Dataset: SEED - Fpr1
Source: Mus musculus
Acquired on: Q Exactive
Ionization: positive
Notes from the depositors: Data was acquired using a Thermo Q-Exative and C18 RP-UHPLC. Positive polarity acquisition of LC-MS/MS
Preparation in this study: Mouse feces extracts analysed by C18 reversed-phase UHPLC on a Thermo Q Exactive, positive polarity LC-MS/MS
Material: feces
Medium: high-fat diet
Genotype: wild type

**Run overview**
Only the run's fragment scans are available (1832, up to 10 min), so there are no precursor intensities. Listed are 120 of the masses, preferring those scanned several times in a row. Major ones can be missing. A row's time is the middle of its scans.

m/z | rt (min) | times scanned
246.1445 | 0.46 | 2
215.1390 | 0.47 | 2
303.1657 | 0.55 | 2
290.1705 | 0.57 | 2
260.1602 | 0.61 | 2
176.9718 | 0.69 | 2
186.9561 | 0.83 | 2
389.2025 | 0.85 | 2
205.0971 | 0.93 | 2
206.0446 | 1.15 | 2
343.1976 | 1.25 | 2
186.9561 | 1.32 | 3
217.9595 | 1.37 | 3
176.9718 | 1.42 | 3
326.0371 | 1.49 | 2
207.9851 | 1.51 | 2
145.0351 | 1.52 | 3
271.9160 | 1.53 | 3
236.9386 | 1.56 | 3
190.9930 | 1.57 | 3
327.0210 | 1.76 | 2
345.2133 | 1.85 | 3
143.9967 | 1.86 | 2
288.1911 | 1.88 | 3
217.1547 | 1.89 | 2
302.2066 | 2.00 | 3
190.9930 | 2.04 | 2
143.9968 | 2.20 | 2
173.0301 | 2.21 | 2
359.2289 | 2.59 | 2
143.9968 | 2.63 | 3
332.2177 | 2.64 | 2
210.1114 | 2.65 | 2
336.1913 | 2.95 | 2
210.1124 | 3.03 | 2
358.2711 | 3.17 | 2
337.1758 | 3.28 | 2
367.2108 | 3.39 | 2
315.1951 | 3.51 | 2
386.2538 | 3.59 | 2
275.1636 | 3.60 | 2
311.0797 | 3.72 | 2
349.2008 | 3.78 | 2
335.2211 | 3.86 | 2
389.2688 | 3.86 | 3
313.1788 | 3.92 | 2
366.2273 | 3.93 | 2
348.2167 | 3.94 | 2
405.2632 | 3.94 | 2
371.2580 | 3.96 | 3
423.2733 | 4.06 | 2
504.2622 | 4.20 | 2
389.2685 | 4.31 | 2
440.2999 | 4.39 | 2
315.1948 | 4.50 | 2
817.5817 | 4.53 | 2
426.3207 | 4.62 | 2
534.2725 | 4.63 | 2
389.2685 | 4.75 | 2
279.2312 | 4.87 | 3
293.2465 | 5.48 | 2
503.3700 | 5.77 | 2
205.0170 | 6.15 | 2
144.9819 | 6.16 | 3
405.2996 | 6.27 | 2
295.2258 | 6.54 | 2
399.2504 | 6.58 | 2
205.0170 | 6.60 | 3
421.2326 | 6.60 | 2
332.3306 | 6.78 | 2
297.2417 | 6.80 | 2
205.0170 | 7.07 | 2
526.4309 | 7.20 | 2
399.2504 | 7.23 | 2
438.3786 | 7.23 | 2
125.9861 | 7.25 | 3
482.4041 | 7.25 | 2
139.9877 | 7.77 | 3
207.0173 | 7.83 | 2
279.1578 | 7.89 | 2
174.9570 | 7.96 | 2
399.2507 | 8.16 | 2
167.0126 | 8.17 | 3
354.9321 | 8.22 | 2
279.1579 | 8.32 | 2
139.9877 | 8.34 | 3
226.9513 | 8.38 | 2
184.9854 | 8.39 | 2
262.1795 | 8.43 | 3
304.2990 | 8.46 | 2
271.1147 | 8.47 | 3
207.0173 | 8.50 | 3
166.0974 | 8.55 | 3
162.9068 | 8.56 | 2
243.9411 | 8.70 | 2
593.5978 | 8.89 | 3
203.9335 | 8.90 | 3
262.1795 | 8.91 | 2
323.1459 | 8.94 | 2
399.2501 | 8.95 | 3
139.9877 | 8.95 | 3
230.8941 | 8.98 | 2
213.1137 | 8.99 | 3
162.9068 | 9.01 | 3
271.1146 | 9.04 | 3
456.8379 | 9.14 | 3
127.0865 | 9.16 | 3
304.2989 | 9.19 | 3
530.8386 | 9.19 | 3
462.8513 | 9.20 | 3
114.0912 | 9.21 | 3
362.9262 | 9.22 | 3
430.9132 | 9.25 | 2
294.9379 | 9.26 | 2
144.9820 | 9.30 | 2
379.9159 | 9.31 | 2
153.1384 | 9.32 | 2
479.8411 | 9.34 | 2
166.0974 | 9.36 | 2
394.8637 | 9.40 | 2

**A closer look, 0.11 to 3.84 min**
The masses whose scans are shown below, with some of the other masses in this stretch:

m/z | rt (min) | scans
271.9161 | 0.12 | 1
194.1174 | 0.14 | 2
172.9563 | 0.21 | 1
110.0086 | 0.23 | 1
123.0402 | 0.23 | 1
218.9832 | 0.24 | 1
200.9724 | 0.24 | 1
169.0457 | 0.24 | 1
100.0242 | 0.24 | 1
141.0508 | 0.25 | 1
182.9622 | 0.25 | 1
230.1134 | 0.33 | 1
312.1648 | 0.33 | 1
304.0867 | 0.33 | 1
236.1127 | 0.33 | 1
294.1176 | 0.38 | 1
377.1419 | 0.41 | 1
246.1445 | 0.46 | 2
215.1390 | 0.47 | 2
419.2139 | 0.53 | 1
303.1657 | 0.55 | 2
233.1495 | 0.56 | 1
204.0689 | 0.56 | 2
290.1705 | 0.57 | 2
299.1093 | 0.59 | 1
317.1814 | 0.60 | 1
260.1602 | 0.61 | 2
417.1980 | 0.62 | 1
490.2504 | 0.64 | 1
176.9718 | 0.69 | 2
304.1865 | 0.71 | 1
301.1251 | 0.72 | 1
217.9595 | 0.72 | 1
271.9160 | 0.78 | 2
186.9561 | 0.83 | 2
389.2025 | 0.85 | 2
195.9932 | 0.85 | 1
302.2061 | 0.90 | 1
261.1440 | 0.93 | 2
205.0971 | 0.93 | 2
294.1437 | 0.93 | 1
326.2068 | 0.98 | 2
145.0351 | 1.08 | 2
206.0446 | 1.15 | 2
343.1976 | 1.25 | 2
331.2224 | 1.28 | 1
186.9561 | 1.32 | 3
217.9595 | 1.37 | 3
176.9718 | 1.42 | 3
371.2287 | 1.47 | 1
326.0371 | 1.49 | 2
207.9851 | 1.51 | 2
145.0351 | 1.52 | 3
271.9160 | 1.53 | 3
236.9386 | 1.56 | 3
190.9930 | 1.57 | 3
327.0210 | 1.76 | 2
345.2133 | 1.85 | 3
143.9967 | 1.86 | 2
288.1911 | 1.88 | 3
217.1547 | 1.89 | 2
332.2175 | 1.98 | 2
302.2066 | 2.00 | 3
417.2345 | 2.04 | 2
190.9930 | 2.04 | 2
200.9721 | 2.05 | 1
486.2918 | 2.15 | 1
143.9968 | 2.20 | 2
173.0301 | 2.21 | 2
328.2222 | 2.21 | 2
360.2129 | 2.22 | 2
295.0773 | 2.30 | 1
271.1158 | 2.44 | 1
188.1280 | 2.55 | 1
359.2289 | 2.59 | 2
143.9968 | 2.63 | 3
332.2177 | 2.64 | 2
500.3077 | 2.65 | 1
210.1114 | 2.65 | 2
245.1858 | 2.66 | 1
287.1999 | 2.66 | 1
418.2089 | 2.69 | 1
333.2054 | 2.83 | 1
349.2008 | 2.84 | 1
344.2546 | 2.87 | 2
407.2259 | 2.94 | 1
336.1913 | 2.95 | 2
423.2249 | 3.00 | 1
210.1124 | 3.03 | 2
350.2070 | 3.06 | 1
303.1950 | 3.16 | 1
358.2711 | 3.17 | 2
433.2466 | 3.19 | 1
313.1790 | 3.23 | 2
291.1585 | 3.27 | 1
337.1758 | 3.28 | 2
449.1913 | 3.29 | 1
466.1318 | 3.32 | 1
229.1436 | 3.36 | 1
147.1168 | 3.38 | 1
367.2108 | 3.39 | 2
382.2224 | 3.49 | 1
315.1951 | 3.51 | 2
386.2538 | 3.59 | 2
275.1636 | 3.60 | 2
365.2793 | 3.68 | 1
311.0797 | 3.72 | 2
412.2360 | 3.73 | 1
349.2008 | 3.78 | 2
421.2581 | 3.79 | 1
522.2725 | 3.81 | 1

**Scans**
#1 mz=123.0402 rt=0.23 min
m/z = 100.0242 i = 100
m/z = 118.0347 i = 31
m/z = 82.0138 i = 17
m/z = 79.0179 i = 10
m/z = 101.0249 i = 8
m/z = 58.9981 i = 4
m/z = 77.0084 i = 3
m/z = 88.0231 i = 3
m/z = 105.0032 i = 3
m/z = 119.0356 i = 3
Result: Reads as magnesium adduct ion (MgC4H7N2O+). Estimated probability 0.89.

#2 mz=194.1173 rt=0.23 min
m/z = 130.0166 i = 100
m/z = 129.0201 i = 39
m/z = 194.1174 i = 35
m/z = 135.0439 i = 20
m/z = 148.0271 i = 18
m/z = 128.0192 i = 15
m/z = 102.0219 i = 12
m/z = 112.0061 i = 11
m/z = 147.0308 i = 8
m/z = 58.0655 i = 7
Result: Best ion formula, uncertain: C11H16NO2+. Much of the strong signal is not assigned to this ion.

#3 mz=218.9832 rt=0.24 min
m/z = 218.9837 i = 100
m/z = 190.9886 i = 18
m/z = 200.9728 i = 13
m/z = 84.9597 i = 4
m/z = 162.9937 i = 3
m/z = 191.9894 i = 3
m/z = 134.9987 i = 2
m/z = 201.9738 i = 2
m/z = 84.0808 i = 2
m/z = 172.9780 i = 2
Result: Best ion formula, uncertain: C7H4N2NaO3S+. This spectrum alone may not be enough to confirm it. Estimated probability 0.69.

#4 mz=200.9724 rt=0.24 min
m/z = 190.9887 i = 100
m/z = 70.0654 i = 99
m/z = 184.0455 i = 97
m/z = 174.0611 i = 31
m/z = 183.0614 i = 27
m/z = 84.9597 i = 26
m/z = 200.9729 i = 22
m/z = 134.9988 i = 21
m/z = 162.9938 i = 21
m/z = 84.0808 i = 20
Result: Reads as iron adduct ion (FeC5H7NO4+). A better scan would help confirm this. Estimated probability 0.95.

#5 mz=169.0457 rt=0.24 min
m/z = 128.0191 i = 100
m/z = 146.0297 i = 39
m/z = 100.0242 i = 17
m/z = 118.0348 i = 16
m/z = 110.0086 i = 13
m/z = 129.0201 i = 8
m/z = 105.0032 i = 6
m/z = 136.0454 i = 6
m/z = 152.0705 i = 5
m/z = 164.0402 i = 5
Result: Reads as magnesium adduct ion (MgC5H9N2O3+). Estimated probability 0.93.

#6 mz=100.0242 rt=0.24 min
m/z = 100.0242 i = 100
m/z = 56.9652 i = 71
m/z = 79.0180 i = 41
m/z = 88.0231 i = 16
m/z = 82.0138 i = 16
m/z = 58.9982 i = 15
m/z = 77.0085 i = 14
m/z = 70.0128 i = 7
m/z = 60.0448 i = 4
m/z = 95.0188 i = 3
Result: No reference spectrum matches. No formula scored well. Losses from the precursor: H2O to 82.0138.

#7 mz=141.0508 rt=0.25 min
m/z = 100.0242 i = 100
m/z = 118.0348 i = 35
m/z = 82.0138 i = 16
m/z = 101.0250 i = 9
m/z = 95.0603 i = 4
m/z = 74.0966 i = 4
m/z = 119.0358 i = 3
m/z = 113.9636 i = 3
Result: Reads as magnesium adduct ion (MgC4H9N2O2+). Estimated probability 0.52.

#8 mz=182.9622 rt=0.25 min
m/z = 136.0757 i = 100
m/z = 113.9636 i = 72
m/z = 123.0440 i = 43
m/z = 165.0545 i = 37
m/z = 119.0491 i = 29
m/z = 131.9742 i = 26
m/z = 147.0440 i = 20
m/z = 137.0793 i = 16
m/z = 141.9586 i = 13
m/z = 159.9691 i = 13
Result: Reads as inorganic or metal-containing ion. A better scan would help confirm this. Estimated probability 0.78.

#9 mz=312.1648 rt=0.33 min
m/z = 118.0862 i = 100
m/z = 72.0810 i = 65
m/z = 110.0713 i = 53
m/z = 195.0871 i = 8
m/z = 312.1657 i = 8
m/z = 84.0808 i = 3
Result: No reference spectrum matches. No formula scored well. Fragments with one fitting formula: 118.0862 C5H12NO2+, 110.0713 C5H8N3+, 72.0810 C4H10N+.

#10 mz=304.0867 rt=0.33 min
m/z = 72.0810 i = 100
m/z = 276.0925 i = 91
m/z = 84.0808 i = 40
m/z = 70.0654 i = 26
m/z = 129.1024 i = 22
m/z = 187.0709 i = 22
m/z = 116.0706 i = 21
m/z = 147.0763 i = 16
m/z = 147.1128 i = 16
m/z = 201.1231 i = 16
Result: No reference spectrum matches. No formula scored well. Losses from the precursor: CO to 276.0925. Fragments with one fitting formula: 147.0763 C5H11N2O3+, 116.0706 C5H10NO2+, 84.0808 C5H10N+, 72.0810 C4H10N+, 70.0654 C4H8N+.

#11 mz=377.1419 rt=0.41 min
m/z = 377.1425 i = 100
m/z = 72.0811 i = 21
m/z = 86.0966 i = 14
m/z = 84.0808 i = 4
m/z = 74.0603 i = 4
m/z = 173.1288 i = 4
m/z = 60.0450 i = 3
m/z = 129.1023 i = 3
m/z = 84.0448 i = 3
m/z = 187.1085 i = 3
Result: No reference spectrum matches. No formula scored well. Fragments with one fitting formula: 173.1288 C8H17N2O2+, 86.0966 C5H12N+, 84.0808 C5H10N+, 74.0603 C3H8NO+, 72.0811 C4H10N+.

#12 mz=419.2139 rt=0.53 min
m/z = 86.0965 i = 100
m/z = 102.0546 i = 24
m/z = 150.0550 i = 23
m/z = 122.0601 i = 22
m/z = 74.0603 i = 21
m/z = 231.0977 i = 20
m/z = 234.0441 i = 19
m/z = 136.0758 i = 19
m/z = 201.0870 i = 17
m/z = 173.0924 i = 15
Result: C17H31N4O8+; most likely C17H30N4O8 as [M+H]+. No structure assigned. A better scan would help confirm this. Estimated probability 0.82.
Structure candidates for C17H30N4O8 [M+H]+, most likely first:
  CC(C)CC(N)C(=O)NC(CC(=O)O)C(=O)NC(C(=O)NC(C)C(=O)O)C(C)O (in silico), p=0.11
  not listed, p=0.89

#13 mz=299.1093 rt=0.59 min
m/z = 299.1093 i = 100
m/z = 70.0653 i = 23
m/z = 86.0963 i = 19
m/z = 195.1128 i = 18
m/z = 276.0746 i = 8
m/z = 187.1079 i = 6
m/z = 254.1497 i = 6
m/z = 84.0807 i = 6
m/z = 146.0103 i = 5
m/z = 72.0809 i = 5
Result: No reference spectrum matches. No formula scored well. Fragments with one fitting formula: 86.0963 C5H12N+, 84.0807 C5H10N+, 72.0809 C4H10N+, 70.0653 C4H8N+.

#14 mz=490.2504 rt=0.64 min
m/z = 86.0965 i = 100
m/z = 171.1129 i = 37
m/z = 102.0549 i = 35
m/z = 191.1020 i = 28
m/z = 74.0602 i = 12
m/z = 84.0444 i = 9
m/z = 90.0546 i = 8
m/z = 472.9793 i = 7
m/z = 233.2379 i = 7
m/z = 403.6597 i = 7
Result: Best ion formula, uncertain: C20H36N5O9+. Another ion of the same compound would help confirm this. Estimated probability 0.83.

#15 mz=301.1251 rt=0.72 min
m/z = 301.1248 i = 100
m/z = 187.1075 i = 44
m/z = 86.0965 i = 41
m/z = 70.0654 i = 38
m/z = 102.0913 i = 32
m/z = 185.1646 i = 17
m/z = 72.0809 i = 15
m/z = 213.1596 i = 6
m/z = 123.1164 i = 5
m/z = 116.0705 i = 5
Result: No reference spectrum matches. No formula scored well. Fragments with one fitting formula: 123.1164 C9H15+, 102.0913 C5H12NO+, 86.0965 C5H12N+, 72.0809 C4H10N+, 70.0654 C4H8N+.

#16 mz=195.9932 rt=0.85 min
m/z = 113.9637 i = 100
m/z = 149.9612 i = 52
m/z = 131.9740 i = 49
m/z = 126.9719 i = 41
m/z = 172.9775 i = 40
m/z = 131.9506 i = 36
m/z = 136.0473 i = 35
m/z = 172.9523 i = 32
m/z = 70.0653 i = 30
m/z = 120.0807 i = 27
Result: Reads as inorganic or metal-containing ion. Estimated probability 0.80.

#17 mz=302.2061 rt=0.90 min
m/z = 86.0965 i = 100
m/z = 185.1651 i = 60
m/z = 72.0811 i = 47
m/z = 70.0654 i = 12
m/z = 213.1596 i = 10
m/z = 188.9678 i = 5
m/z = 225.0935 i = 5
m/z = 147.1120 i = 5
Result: Tentatively Ile-Val-Ala, CCC(C)C(N)C(=O)NC(C(=O)NC(C)C(=O)O)C(C)C or a related isomer (C14H27N3O4, [M+H]+). Estimated probability 0.51. Class: Polypeptides.
Structure candidates for C14H27N3O4 [M+H]+, most likely first:
  Ile-Val-Ala, CCC(C)C(N)C(=O)NC(C(=O)NC(C)C(=O)O)C(C)C, p=0.24
  Val-Ile-Ala, CCC(C)C(NC(=O)C(N)C(C)C)C(=O)NC(C)C(=O)O, p=0.04
  Leu-Val-Ala, CC(C)CC(N)C(=O)NC(C(=O)NC(C)C(=O)O)C(C)C, p=0.03
  not listed, p=0.69

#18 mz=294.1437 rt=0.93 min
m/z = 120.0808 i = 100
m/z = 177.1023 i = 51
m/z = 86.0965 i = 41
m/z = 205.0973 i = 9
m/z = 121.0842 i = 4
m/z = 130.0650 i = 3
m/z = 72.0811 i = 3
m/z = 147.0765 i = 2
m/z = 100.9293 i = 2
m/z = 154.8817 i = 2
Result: C14H20N3O4+; most likely C14H19N3O4 as [M+H]+. No structure assigned. Estimated probability 0.89.

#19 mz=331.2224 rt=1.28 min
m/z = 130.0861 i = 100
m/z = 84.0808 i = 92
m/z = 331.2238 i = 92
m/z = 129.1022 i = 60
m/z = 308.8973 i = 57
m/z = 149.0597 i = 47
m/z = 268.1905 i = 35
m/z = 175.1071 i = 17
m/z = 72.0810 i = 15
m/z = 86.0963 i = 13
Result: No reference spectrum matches. Ranked ion formulas (unconfirmed): C16H31N2O5+, score 0.45. Fragments with one fitting formula: 130.0861 C6H12NO2+, 129.1022 C6H13N2O+, 86.0963 C5H12N+, 84.0808 C5H10N+, 72.0810 C4H10N+.

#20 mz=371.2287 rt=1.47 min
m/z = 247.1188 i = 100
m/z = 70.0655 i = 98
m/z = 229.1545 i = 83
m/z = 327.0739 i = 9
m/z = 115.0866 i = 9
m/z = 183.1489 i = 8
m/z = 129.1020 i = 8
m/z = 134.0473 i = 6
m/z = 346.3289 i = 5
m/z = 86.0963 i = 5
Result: C17H31N4O5+; most likely C17H30N4O5 as [M+H]+. No structure assigned. Estimated probability 0.94.
Structure candidates for C17H30N4O5 [M+H]+, most likely first:
  CCC(C)C(NC(=O)C1CCCN1C(=O)C(C)NC(=O)C(C)N)C(=O)O, p=0.20
  CC(C)CC(NC(=O)C1CCCN1C(=O)C(C)NC(=O)C(C)N)C(=O)O, p=0.06
  not listed, p=0.74

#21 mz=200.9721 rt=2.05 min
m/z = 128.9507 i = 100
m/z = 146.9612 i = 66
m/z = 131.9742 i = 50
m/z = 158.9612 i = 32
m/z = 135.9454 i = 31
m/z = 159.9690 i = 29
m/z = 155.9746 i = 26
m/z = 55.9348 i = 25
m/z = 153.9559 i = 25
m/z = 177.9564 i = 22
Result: Reads as iron adduct ion (FeC5H7NO4+). Estimated probability 0.97.

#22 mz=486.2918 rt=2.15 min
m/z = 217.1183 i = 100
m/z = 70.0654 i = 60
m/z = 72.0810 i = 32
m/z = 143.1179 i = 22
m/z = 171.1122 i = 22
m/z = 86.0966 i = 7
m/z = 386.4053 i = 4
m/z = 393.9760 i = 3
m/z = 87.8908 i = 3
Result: Tentatively CC(N)C(=O)N1CCCC1C(=O)NC(C(=O)NC(C(=O)NC(C(=O)O)C(C)C)C(C)C)C(C)O or a related isomer (C22H39N5O7, [M+H]+). Estimated probability 0.50.

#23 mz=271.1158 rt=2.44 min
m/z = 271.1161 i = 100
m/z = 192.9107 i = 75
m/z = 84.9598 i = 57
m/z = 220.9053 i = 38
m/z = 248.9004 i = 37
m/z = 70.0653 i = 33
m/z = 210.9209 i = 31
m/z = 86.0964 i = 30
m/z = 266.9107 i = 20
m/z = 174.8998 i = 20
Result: Reads as inorganic or metal-containing ion. Estimated probability 0.80.

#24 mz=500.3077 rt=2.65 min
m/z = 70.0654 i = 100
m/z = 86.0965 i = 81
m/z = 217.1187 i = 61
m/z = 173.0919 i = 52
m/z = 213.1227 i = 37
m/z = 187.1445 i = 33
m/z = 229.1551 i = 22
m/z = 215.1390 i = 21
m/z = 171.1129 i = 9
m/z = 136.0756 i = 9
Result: Best ion formula, uncertain: C23H42N5O7+. Another ion of the same compound would help confirm this. Estimated probability 0.71.

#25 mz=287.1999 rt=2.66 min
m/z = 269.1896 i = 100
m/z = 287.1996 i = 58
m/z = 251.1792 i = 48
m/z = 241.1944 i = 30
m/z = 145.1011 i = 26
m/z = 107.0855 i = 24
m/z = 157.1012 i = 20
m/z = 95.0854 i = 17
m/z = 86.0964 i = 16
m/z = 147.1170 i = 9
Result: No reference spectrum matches. No formula scored well. Losses from the precursor: H2O to 269.1896, 2 H2O to 251.1792, CH2O2 to 241.1944. Fragments with one fitting formula: 157.1012 C12H13+, 145.1011 C11H13+, 107.0855 C8H11+, 95.0854 C7H11+, 86.0964 C5H12N+.

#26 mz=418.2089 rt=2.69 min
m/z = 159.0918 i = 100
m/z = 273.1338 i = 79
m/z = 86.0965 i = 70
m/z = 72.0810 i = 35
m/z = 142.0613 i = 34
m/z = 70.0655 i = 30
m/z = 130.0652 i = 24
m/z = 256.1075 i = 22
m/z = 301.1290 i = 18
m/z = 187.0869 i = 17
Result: Likely CC(C)C(NC(=O)C(Cc1c[nH]c2ccccc12)NC(=O)C(N)CC(N)=O)C(=O)O or a close isomer (C20H27N5O5, [M+H]+). Estimated probability 0.70.

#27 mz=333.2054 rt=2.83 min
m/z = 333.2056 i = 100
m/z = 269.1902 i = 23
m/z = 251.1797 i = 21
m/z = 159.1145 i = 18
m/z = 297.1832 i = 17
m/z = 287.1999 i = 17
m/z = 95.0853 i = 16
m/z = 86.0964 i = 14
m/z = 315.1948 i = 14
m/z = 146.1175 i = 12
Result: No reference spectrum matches. No formula scored well. Losses from the precursor: H2O to 315.1948, CH2O2 to 287.1999, CH2O2 + H2O to 269.1902. Fragments with one fitting formula: 146.1175 C7H16NO2+, 95.0853 C7H11+, 86.0964 C5H12N+.

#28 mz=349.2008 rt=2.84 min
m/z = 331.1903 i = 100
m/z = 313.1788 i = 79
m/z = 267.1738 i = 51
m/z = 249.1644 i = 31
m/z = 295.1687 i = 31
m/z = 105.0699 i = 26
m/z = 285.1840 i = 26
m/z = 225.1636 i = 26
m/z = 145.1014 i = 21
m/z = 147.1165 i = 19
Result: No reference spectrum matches. No formula scored well. Losses from the precursor: H2O to 331.1903, 2 H2O to 313.1788, 3 H2O to 295.1687, CH2O2 + H2O to 285.1840. Fragments with one fitting formula: 147.1165 C11H15+, 145.1014 C11H13+, 105.0699 C8H9+.

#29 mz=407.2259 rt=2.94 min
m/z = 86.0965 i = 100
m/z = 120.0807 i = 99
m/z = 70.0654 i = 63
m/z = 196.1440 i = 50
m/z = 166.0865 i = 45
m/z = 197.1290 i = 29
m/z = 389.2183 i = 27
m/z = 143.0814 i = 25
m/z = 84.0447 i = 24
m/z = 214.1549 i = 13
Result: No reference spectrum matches. Ranked ion formulas (unconfirmed): C15H31N6O7+, score 0.14; C18H32N4NaO5+, score 0.09. Fragments with one fitting formula: 166.0865 C9H12NO2+, 143.0814 C6H11N2O2+, 120.0807 C8H10N+, 86.0965 C5H12N+, 70.0654 C4H8N+.

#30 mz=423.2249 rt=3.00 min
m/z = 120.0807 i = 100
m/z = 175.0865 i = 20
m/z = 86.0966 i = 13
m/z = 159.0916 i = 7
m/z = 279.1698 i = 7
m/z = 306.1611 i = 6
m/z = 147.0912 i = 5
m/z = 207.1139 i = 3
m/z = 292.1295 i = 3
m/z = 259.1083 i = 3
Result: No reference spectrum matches. Ranked ion formulas (unconfirmed): C23H32N2NaO4+, score 0.09. Fragments with one fitting formula: 159.0916 C10H11N2+, 147.0912 C9H11N2+, 120.0807 C8H10N+, 86.0966 C5H12N+.

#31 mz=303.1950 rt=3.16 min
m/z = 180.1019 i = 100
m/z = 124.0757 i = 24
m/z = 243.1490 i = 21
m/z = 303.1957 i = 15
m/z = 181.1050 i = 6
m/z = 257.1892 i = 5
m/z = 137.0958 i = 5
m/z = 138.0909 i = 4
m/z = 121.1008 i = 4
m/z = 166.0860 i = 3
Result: Best ion formula, uncertain: C19H27O3+. Possibly formed in the source. Much of the strong signal is not assigned to this ion.

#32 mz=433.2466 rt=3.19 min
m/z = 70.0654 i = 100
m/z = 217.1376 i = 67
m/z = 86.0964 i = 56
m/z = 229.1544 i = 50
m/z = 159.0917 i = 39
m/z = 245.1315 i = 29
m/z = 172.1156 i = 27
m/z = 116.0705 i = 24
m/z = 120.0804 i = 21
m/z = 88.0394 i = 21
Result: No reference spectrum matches. No formula scored well. Fragments with one fitting formula: 159.0917 C10H11N2+, 120.0804 C8H10N+, 116.0705 C5H10NO2+, 86.0964 C5H12N+, 70.0654 C4H8N+.

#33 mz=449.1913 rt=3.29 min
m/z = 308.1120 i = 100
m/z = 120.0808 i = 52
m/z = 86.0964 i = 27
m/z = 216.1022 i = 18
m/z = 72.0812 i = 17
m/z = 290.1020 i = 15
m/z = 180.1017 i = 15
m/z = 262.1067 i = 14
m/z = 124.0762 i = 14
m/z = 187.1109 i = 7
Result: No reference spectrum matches. No formula scored well. Fragments with one fitting formula: 124.0762 C7H10NO+, 120.0808 C8H10N+, 86.0964 C5H12N+, 72.0812 C4H10N+.

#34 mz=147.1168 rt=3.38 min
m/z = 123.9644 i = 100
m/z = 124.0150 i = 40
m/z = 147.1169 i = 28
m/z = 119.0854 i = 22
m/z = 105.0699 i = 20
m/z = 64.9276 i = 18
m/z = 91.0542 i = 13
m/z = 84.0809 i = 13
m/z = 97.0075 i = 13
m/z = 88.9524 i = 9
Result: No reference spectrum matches. No formula scored well. Losses from the precursor: C2H4 to 119.0854, C3H6 to 105.0699, C4H8 to 91.0542. Fragments with one fitting formula: 119.0854 C9H11+, 105.0699 C8H9+, 91.0542 C7H7+.

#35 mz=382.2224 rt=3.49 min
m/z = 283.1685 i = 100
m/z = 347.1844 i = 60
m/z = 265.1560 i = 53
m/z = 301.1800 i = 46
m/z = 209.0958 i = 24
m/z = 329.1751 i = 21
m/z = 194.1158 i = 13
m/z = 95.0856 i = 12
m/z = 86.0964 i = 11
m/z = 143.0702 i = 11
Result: C20H32NO6+; most likely C20H28O6 as [M+NH4]+. No structure assigned. Estimated probability 0.90. Class: Prenol lipids.

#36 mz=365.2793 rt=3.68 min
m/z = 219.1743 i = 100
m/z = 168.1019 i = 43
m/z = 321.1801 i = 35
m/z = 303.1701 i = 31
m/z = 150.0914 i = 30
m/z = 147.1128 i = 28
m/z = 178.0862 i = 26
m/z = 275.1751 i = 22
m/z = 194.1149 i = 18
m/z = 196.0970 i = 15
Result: C21H37N2O3+; most likely C21H36N2O3 as [M+H]+. No structure assigned. Estimated probability 0.90. Class: Carboxylic acids and derivatives. A better scan would help confirm this.
Structure candidates for C21H36N2O3 [M+H]+, most likely first:
  CC(C)(C)c1cc(CNCCCCC(N)C(=O)O)cc(C(C)(C)C)c1O (in silico), p=0.16
  not listed, p=0.84

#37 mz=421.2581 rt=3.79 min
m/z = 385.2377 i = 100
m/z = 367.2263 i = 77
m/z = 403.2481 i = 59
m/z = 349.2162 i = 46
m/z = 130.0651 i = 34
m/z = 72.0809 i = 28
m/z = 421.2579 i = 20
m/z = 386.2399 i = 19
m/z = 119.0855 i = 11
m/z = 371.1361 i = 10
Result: C24H37O6+; most likely C24H36O6 as [M+H]+. No structure assigned. Estimated probability 0.89. Class: Steroids and steroid derivatives.

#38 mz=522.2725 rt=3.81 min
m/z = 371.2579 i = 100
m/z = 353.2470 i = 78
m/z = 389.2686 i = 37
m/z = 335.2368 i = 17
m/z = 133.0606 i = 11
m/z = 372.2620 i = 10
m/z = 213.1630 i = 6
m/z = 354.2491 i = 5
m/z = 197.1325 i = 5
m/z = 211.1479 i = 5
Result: The ion is C24H44NO9S+.

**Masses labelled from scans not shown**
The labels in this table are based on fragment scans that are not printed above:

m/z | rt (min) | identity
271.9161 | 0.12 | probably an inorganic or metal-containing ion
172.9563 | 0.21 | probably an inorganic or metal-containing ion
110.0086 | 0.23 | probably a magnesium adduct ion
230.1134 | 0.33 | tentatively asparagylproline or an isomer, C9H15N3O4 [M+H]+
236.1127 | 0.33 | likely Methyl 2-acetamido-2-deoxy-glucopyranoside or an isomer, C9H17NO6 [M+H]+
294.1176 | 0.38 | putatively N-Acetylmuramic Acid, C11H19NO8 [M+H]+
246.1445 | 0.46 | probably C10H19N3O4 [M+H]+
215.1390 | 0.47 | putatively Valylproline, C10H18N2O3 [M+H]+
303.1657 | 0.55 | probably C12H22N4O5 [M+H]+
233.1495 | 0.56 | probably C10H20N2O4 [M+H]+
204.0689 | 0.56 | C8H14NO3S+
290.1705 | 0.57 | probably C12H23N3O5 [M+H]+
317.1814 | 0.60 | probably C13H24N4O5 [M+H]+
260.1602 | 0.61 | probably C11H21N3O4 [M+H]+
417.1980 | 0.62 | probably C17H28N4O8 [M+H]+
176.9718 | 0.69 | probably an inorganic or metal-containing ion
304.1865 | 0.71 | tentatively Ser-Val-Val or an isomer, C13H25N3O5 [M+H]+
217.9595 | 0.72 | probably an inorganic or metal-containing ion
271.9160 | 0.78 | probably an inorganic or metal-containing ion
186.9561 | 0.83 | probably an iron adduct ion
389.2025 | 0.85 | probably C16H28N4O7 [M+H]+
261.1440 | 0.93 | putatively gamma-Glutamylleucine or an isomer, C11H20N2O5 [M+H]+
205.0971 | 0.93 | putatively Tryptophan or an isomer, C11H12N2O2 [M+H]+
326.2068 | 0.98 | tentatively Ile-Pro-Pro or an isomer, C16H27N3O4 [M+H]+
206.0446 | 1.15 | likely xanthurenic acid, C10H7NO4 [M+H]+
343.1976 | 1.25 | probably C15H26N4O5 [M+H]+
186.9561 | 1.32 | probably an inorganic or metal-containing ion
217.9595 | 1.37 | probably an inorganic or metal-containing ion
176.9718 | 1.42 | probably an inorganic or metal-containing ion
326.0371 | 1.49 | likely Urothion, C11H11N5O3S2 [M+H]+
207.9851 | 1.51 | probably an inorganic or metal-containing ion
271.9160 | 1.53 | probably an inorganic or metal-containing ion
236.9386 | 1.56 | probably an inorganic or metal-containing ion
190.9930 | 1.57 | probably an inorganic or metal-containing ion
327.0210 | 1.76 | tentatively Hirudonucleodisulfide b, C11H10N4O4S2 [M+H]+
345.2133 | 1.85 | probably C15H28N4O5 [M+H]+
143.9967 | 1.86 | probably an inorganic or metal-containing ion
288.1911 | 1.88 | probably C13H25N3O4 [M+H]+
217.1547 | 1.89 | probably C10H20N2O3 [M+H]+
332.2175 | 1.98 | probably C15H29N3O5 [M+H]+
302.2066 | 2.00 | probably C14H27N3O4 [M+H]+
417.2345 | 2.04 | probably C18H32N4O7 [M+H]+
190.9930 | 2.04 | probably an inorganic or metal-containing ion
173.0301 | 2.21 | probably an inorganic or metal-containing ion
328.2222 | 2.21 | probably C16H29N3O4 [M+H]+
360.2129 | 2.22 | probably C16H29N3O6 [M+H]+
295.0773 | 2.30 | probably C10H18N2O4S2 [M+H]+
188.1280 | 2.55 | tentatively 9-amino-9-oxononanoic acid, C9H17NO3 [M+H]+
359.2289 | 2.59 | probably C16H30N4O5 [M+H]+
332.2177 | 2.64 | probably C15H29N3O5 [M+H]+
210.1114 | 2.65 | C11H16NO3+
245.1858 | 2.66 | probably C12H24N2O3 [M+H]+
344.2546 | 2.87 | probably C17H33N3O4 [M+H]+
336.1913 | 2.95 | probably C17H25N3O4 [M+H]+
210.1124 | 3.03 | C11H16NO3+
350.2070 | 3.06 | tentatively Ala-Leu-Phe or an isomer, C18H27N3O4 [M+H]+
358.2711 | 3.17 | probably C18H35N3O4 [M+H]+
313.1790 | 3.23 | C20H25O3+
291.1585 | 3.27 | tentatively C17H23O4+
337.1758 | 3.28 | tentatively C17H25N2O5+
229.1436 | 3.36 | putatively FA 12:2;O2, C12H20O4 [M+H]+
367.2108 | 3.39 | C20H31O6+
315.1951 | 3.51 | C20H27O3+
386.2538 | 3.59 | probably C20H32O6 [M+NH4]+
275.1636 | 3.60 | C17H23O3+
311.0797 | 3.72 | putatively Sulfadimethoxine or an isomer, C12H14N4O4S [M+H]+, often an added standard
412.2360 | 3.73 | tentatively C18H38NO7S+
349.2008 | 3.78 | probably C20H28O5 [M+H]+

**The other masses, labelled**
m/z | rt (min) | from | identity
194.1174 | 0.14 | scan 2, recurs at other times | tentatively C11H16NO2+ (the spectrum may be mixed) (perhaps background, or a peak's tail)
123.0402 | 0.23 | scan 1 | probably a magnesium adduct ion
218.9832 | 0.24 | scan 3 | tentatively C7H4N2NaO3S+
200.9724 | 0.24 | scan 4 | probably an iron adduct ion
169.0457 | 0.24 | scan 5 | probably a magnesium adduct ion
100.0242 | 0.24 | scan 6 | unassigned
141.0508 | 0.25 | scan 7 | probably a magnesium adduct ion
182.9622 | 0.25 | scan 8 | probably an inorganic or metal-containing ion
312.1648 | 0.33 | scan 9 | unassigned
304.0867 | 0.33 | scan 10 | unassigned
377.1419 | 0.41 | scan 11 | unassigned
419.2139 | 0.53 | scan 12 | probably C17H30N4O8 [M+H]+
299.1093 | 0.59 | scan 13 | unassigned
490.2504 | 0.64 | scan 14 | tentatively C20H36N5O9+
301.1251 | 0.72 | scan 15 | unassigned
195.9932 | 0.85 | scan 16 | probably an inorganic or metal-containing ion
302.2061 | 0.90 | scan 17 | tentatively Ile-Val-Ala or an isomer, C14H27N3O4 [M+H]+
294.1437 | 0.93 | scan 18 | probably C14H19N3O4 [M+H]+
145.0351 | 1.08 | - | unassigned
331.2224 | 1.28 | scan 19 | unassigned
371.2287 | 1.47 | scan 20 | probably C17H30N4O5 [M+H]+
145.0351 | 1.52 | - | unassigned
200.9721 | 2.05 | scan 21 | probably an iron adduct ion
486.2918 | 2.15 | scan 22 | tentatively CC(N)C(=O)N1CCCC1C(=O)NC(C(=O)NC(C(=O)NC(C(=O)O)C(C)C)C(C)C)C(C)O or an isomer, C22H39N5O7 [M+H]+
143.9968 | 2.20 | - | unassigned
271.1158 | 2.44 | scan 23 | probably an inorganic or metal-containing ion
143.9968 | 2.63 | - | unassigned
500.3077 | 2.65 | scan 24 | tentatively C23H42N5O7+
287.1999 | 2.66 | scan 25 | unassigned
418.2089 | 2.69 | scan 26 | likely CC(C)C(NC(=O)C(Cc1c[nH]c2ccccc12)NC(=O)C(N)CC(N)=O)C(=O)O or an isomer, C20H27N5O5 [M+H]+
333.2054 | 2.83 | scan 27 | unassigned
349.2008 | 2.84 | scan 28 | unassigned
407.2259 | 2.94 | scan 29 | unassigned
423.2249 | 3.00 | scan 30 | unassigned
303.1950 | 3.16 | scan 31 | tentatively C19H27O3+ (the spectrum may be mixed)
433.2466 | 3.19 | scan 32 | unassigned
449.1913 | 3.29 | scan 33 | unassigned
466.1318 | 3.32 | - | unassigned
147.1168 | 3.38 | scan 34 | unassigned
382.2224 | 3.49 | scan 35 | probably C20H28O6 [M+NH4]+
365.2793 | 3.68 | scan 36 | probably C21H36N2O3 [M+H]+
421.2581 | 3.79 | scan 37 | probably C24H36O6 [M+H]+
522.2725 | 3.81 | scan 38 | probably C24H44NO9S+